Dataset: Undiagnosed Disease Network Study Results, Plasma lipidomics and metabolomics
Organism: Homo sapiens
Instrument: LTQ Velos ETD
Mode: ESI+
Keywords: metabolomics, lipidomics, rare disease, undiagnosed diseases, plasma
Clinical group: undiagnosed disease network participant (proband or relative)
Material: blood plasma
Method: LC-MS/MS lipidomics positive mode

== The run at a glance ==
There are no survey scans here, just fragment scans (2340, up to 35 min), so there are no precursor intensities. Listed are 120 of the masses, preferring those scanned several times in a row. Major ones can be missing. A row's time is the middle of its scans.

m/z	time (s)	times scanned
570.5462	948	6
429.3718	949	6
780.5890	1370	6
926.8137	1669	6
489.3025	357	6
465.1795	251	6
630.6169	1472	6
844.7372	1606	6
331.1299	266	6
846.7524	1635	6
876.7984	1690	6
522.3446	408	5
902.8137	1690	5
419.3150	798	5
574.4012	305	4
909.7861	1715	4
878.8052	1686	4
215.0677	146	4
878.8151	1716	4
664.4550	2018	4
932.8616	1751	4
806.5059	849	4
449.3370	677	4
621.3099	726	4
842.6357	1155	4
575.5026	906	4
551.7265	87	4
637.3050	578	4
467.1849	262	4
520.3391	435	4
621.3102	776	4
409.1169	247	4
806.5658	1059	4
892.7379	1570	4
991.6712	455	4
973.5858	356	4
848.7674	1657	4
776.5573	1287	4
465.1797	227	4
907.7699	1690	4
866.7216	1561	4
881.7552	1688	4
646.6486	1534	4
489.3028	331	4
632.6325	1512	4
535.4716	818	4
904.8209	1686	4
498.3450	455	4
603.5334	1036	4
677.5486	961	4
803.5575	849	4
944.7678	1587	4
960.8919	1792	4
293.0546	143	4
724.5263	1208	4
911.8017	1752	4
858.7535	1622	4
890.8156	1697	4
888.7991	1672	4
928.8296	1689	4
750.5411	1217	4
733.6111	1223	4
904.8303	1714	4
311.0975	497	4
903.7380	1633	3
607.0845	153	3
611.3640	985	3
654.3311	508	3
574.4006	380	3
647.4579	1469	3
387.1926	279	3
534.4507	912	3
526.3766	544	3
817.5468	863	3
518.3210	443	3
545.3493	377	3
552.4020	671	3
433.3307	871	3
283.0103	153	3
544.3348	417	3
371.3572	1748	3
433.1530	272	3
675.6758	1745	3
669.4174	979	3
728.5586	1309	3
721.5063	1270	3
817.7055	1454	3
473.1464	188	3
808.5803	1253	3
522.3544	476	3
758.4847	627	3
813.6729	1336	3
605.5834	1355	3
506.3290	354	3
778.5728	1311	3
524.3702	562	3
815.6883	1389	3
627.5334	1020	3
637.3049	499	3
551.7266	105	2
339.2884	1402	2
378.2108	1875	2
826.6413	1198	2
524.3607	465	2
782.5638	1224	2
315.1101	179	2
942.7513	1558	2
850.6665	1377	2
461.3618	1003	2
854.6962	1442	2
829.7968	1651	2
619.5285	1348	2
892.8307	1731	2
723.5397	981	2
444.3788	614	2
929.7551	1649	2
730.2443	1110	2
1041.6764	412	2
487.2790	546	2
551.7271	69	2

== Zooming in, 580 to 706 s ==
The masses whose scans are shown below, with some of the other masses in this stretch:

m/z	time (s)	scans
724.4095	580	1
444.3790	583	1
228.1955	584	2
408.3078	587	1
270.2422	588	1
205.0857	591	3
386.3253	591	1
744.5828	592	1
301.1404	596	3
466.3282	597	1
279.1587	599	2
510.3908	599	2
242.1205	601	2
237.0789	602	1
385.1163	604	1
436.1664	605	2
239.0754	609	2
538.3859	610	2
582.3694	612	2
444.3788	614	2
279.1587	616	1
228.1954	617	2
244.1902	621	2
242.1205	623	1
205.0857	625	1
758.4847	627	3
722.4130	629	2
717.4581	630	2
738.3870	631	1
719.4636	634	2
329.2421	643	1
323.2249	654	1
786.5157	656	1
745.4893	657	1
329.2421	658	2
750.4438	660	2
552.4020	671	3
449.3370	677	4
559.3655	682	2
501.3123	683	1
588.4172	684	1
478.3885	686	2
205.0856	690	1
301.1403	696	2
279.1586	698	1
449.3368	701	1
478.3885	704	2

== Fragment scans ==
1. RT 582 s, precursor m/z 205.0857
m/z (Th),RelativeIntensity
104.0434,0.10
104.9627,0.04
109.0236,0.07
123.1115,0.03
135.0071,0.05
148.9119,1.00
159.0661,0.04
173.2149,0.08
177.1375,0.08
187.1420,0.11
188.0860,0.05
Ion formula probably C12H13O3+. A better scan would help confirm this. Much of the strong signal is not assigned to this ion.

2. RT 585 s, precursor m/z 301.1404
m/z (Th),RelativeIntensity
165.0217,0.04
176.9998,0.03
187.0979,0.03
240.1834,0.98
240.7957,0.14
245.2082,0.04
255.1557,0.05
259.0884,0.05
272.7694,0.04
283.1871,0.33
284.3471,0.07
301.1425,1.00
The ion is C16H22NaO4+. Another ion of the same compound would help confirm this.

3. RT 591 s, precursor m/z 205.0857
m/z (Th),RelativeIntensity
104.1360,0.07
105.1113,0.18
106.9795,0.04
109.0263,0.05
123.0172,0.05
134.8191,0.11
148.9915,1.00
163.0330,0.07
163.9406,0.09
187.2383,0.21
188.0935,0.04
Ion formula probably C12H13O3+. A better scan would help confirm this. Much of the strong signal is not assigned to this ion.

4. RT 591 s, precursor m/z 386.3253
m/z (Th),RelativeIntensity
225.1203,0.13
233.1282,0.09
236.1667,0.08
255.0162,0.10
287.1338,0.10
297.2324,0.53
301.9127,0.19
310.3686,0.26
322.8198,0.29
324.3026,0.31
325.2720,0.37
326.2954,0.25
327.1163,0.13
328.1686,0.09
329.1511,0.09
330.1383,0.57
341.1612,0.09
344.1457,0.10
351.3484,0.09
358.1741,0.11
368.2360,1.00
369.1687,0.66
Ion formula probably C22H44NO4+.

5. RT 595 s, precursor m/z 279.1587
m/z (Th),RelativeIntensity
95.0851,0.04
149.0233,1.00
[M+H]+ of C16H22O4; a weak lead is Dibutyl phthalate, CCCCOC(=O)c1ccccc1C(=O)OCCCC or something close to it. Likely class: Benzene and substituted derivatives.
Annotated peaks:
  95.0851 C7H11+
  149.0233 C8H5O3+

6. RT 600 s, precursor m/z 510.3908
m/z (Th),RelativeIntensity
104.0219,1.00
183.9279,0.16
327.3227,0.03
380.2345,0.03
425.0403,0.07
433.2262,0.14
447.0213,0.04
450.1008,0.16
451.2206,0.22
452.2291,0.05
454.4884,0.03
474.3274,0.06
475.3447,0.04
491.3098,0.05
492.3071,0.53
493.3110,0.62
Ion formula probably C26H57NO6P+. A better scan would help confirm this.

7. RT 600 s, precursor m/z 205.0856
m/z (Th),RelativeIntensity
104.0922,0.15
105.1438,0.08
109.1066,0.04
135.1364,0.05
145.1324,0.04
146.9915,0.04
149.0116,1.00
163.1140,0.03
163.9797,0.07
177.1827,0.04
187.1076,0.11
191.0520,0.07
Ion formula probably C12H13O3+. A better scan would help confirm this. Much of the strong signal is not assigned to this ion.

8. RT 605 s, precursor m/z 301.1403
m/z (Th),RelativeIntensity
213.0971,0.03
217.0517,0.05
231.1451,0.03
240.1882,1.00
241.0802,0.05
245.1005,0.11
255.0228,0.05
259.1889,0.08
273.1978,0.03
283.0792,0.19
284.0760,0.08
Ion formula probably C16H22NaO4+. A better scan would help confirm this.

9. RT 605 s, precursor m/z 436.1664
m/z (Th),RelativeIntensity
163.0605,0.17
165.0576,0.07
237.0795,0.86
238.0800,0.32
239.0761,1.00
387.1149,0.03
Ion formula probably C24H23FN3O4+. A better scan would help confirm this.

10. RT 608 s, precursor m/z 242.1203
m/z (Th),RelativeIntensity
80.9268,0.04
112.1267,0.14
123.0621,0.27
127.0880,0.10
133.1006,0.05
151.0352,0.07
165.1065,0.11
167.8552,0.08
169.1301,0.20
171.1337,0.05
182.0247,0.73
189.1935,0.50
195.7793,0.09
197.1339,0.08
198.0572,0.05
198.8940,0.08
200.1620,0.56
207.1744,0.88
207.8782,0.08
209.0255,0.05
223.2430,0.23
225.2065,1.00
Ion formula probably C12H20NO2S+. A better scan would help confirm this. Much of the strong signal is not assigned to this ion.

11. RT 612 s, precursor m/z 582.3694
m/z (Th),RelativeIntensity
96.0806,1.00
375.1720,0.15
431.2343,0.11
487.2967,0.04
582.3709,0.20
Small ions: 96.0806 C6H10N+. Tentative formulas, best first: C35H53NO4P+, score 0.24. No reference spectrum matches.

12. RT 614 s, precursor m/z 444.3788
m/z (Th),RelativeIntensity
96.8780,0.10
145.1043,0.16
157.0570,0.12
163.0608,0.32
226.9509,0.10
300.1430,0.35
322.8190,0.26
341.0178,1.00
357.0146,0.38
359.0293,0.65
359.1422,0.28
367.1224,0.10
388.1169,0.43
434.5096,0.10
Reads as siloxane background ion.

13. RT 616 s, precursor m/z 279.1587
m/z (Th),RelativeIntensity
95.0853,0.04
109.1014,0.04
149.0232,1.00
[M+H]+ of C16H22O4; a weak lead is Dibutyl phthalate, CCCCOC(=O)c1ccccc1C(=O)OCCCC or something close to it. Likely class: Benzene and substituted derivatives.
Annotated peaks:
  95.0853 C7H11+
  109.1014 C8H13+
  149.0232 C8H5O3+

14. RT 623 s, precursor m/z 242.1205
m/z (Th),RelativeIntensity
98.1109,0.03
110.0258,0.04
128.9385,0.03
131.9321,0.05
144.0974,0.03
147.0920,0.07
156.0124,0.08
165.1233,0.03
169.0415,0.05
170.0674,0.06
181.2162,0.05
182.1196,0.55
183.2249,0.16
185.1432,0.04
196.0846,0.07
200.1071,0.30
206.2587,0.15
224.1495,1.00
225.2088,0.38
Ion formula probably C12H20NO2S+. A better scan would help confirm this. Much of the strong signal is not assigned to this ion.

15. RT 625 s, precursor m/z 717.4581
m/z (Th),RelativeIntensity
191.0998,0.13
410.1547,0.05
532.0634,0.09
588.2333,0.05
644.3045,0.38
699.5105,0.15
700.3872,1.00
Ion formula probably C42H61N4O6+. A better scan would help confirm this. Much of the strong signal is not assigned to this ion.

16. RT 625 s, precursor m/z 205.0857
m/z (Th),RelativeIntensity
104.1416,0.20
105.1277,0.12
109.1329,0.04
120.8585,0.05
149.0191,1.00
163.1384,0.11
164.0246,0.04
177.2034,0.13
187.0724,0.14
Ion formula probably C12H13O3+. A better scan would help confirm this. Much of the strong signal is not assigned to this ion.

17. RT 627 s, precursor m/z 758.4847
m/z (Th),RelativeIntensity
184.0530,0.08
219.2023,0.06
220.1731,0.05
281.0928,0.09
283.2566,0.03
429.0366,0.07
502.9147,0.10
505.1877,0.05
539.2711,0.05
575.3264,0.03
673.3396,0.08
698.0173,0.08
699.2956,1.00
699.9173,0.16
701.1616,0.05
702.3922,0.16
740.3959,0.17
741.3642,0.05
Ion formula probably C44H64N5O6+. Another ion of the same compound would help confirm this. Much of the strong signal is not assigned to this ion.

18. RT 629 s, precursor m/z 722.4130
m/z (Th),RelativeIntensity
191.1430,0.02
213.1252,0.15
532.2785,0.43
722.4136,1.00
Tentatively Antioxidant TH-1790, Cc1cc(C(C)(C)C)c(O)c(C)c1Cn1c(=O)n(Cc2c(C)cc(C(C)(C)C)c(O)c2C)c(=O)n(Cc2c(C)cc(C(C)(C)C)c(O)c2C)c1=O (C42H57N3O6, [M+Na]+). Likely class: Benzene and substituted derivatives.
Annotated peaks:
  191.1430 C13H19O+
  213.1252 C13H18NaO+
  722.4136 C42H57N3NaO6+ precursor
Ranked candidates for C42H57N3O6 [M+Na]+:
  Antioxidant TH-1790, Cc1cc(C(C)(C)C)c(O)c(C)c1Cn1c(=O)n(Cc2c(C)cc(C(C)(C)C)c(O)c2C)c(=O)n(Cc2c(C)cc(C(C)(C)C)c(O)c2C)c1=O: 0.57
  CCc1cc(Cn2c(=O)n(Cc3cc(CC)c(O)c(C(C)(C)C)c3)c(=O)n(Cc3cc(CC)c(O)c(C(C)(C)C)c3)c2=O)cc(C(C)(C)C)c1O: 0.04
  CC(C)c1cc(Cn2c(=O)n(Cc3cc(C(C)C)c(O)c(C(C)C)c3)c(=O)n(Cc3cc(C(C)C)c(O)c(C(C)C)c3)c2=O)cc(C(C)C)c1O: 0.04
  other: 0.35

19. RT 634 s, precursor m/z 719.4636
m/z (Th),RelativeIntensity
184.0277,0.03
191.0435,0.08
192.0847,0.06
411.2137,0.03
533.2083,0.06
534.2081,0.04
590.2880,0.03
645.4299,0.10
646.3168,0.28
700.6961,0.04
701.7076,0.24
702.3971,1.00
Ion formula probably C42H61N4O6+. What was isolated is the M+2 isotope of that ion.

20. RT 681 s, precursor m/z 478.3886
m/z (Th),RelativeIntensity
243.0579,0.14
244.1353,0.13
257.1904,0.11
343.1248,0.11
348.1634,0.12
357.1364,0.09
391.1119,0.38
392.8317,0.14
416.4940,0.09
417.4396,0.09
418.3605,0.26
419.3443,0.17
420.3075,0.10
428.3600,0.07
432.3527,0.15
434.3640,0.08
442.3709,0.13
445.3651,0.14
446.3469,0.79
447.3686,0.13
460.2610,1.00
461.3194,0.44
Ion formula probably C29H52NO4+. Much of the strong signal is not assigned to this ion.

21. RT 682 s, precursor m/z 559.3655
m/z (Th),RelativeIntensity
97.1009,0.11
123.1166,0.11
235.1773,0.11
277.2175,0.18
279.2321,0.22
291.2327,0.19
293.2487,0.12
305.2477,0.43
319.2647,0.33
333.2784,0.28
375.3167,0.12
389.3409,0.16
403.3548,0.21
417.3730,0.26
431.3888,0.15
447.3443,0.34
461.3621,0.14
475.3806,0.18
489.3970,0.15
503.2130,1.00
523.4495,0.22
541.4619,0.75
Small ions: 123.1166 C9H15+, 97.1009 C7H13+. Formula: undetermined. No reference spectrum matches.

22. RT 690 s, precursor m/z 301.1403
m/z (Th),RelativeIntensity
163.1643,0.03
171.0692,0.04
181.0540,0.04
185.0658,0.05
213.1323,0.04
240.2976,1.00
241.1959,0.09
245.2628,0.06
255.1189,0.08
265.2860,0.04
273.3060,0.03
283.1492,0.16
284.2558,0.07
Ion formula probably C16H22NaO4+. A better scan would help confirm this.

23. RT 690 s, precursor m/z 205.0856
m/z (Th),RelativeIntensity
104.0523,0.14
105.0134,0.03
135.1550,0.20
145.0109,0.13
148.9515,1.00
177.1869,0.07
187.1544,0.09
Ion formula probably C12H13O3+. A better scan would help confirm this. Much of the strong signal is not assigned to this ion.

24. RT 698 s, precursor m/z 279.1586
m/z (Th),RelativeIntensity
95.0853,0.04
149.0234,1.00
[M+H]+ of C16H22O4; a weak lead is Dibutyl phthalate, CCCCOC(=O)c1ccccc1C(=O)OCCCC or something close to it. Likely class: Benzene and substituted derivatives.
Annotated peaks:
  149.0234 C8H5O3+

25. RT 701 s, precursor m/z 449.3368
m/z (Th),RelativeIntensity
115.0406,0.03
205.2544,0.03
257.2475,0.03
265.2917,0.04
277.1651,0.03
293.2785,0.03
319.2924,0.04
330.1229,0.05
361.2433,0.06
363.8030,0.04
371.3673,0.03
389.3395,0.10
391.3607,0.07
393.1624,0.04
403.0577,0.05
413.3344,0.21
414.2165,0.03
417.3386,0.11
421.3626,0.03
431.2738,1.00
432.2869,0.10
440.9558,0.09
Ion formula probably C26H45N2O4+. A better scan would help confirm this. Much of the strong signal is not assigned to this ion.

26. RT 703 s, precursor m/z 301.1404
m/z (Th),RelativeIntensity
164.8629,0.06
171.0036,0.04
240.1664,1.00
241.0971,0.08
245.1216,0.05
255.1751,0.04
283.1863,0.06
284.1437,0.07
The ion is C16H22NaO4+. Another ion of the same compound would help confirm this.

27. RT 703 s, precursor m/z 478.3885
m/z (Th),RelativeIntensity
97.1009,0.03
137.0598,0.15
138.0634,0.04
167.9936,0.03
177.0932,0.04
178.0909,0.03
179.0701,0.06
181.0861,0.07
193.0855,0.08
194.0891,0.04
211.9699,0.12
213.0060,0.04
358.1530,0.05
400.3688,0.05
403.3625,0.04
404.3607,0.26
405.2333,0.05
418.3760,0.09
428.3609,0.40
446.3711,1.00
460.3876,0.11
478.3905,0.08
Ion formula probably C29H52NO4+. A better scan would help confirm this.

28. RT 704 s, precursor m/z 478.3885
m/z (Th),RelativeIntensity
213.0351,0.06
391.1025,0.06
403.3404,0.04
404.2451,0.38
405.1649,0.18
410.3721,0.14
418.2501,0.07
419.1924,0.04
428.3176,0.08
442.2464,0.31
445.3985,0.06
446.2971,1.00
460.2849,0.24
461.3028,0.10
Ion formula probably C29H52NO4+. A better scan would help confirm this. Much of the strong signal is not assigned to this ion.

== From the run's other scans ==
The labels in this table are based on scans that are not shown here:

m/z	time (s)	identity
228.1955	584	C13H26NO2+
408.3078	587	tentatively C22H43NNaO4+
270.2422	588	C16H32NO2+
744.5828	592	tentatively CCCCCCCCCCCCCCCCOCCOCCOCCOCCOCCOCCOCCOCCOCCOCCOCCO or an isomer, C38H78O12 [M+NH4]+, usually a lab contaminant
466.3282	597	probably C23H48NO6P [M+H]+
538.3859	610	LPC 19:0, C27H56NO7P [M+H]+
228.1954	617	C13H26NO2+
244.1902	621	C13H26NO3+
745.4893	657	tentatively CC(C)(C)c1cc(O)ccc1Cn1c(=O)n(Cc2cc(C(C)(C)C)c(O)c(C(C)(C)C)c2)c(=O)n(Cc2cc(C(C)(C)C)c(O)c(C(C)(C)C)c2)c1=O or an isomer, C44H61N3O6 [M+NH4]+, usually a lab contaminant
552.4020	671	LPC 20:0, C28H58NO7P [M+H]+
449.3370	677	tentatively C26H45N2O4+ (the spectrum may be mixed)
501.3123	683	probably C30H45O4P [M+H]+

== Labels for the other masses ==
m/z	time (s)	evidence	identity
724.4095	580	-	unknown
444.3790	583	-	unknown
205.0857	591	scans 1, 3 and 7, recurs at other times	tentatively C12H13O3+ (the spectrum may be mixed) (perhaps background, or a peak's tail)
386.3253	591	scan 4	tentatively C22H44NO4+
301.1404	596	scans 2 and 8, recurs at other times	probably C16H22NaO4+ (perhaps background, or a peak's tail)
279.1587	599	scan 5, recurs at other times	tentatively Dibutyl phthalate or an isomer, C16H22O4 [M+H]+, usually a lab contaminant (perhaps background, or a peak's tail)
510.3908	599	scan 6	tentatively C26H57NO6P+
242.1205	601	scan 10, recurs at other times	tentatively C12H20NO2S+ (the spectrum may be mixed) (perhaps background, or a peak's tail)
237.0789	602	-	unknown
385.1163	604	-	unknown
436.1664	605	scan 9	tentatively C24H23FN3O4+
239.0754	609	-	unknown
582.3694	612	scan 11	unknown
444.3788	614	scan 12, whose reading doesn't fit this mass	unknown
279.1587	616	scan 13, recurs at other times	tentatively Dibutyl phthalate or an isomer, C16H22O4 [M+H]+, usually a lab contaminant (perhaps background, or a peak's tail)
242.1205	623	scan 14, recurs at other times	tentatively C12H20NO2S+ (the spectrum may be mixed) (perhaps background, or a peak's tail)
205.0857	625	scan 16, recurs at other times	tentatively C12H13O3+ (the spectrum may be mixed) (perhaps background, or a peak's tail)
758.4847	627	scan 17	tentatively C44H64N5O6+ (the spectrum may be mixed)
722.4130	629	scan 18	tentatively Antioxidant TH-1790, C42H57N3O6 [M+Na]+, usually a lab contaminant
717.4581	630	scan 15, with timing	probably [M+NH4]+ of the molecule that gives 722.4130 (tentatively Antioxidant TH-1790), usually a lab contaminant
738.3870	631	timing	probably [M+K]+ of the molecule that gives 722.4130 (tentatively Antioxidant TH-1790), usually a lab contaminant
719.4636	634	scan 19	perhaps an isotope peak of C42H61N4O6+
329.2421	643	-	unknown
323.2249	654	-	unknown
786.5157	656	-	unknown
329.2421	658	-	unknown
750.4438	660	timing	probably [M+Na]+ of the molecule that gives 745.4893 (C44H61N3O6), usually a lab contaminant
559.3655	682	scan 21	unknown
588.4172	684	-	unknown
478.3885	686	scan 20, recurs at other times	tentatively C29H52NO4+ (the spectrum may be mixed) (perhaps background, or a peak's tail)
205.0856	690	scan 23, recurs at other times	tentatively C12H13O3+ (the spectrum may be mixed) (perhaps background, or a peak's tail)
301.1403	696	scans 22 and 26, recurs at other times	tentatively C16H22NaO4+ (perhaps background, or a peak's tail)
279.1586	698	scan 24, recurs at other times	tentatively Dibutyl phthalate or an isomer, C16H22O4 [M+H]+, usually a lab contaminant (perhaps background, or a peak's tail)
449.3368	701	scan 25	tentatively C26H45N2O4+ (the spectrum may be mixed)
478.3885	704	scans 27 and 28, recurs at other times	tentatively C29H52NO4+ (perhaps background, or a peak's tail)

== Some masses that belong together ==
- At 629 s, 3 masses probably come from one molecule, tentatively Antioxidant TH-1790 (C42H57N3O6), usually a lab contaminant: 722.4130 [M+Na]+, 717.4581 [M+NH4]+ and 738.3870 [M+K]+.
- At 657 s, 2 masses probably come from one molecule, tentatively CC(C)(C)c1cc(O)ccc1Cn1c(=O)n(Cc2cc(C(C)(C)C)c(O)c(C(C)(C)C)c2)c(=O)n(Cc2cc(C(C)(C)C)c(O)c(C(C)(C)C)c2)c1=O or an isomer (C44H61N3O6), usually a lab contaminant: 745.4893 [M+NH4]+ and 750.4438 [M+Na]+.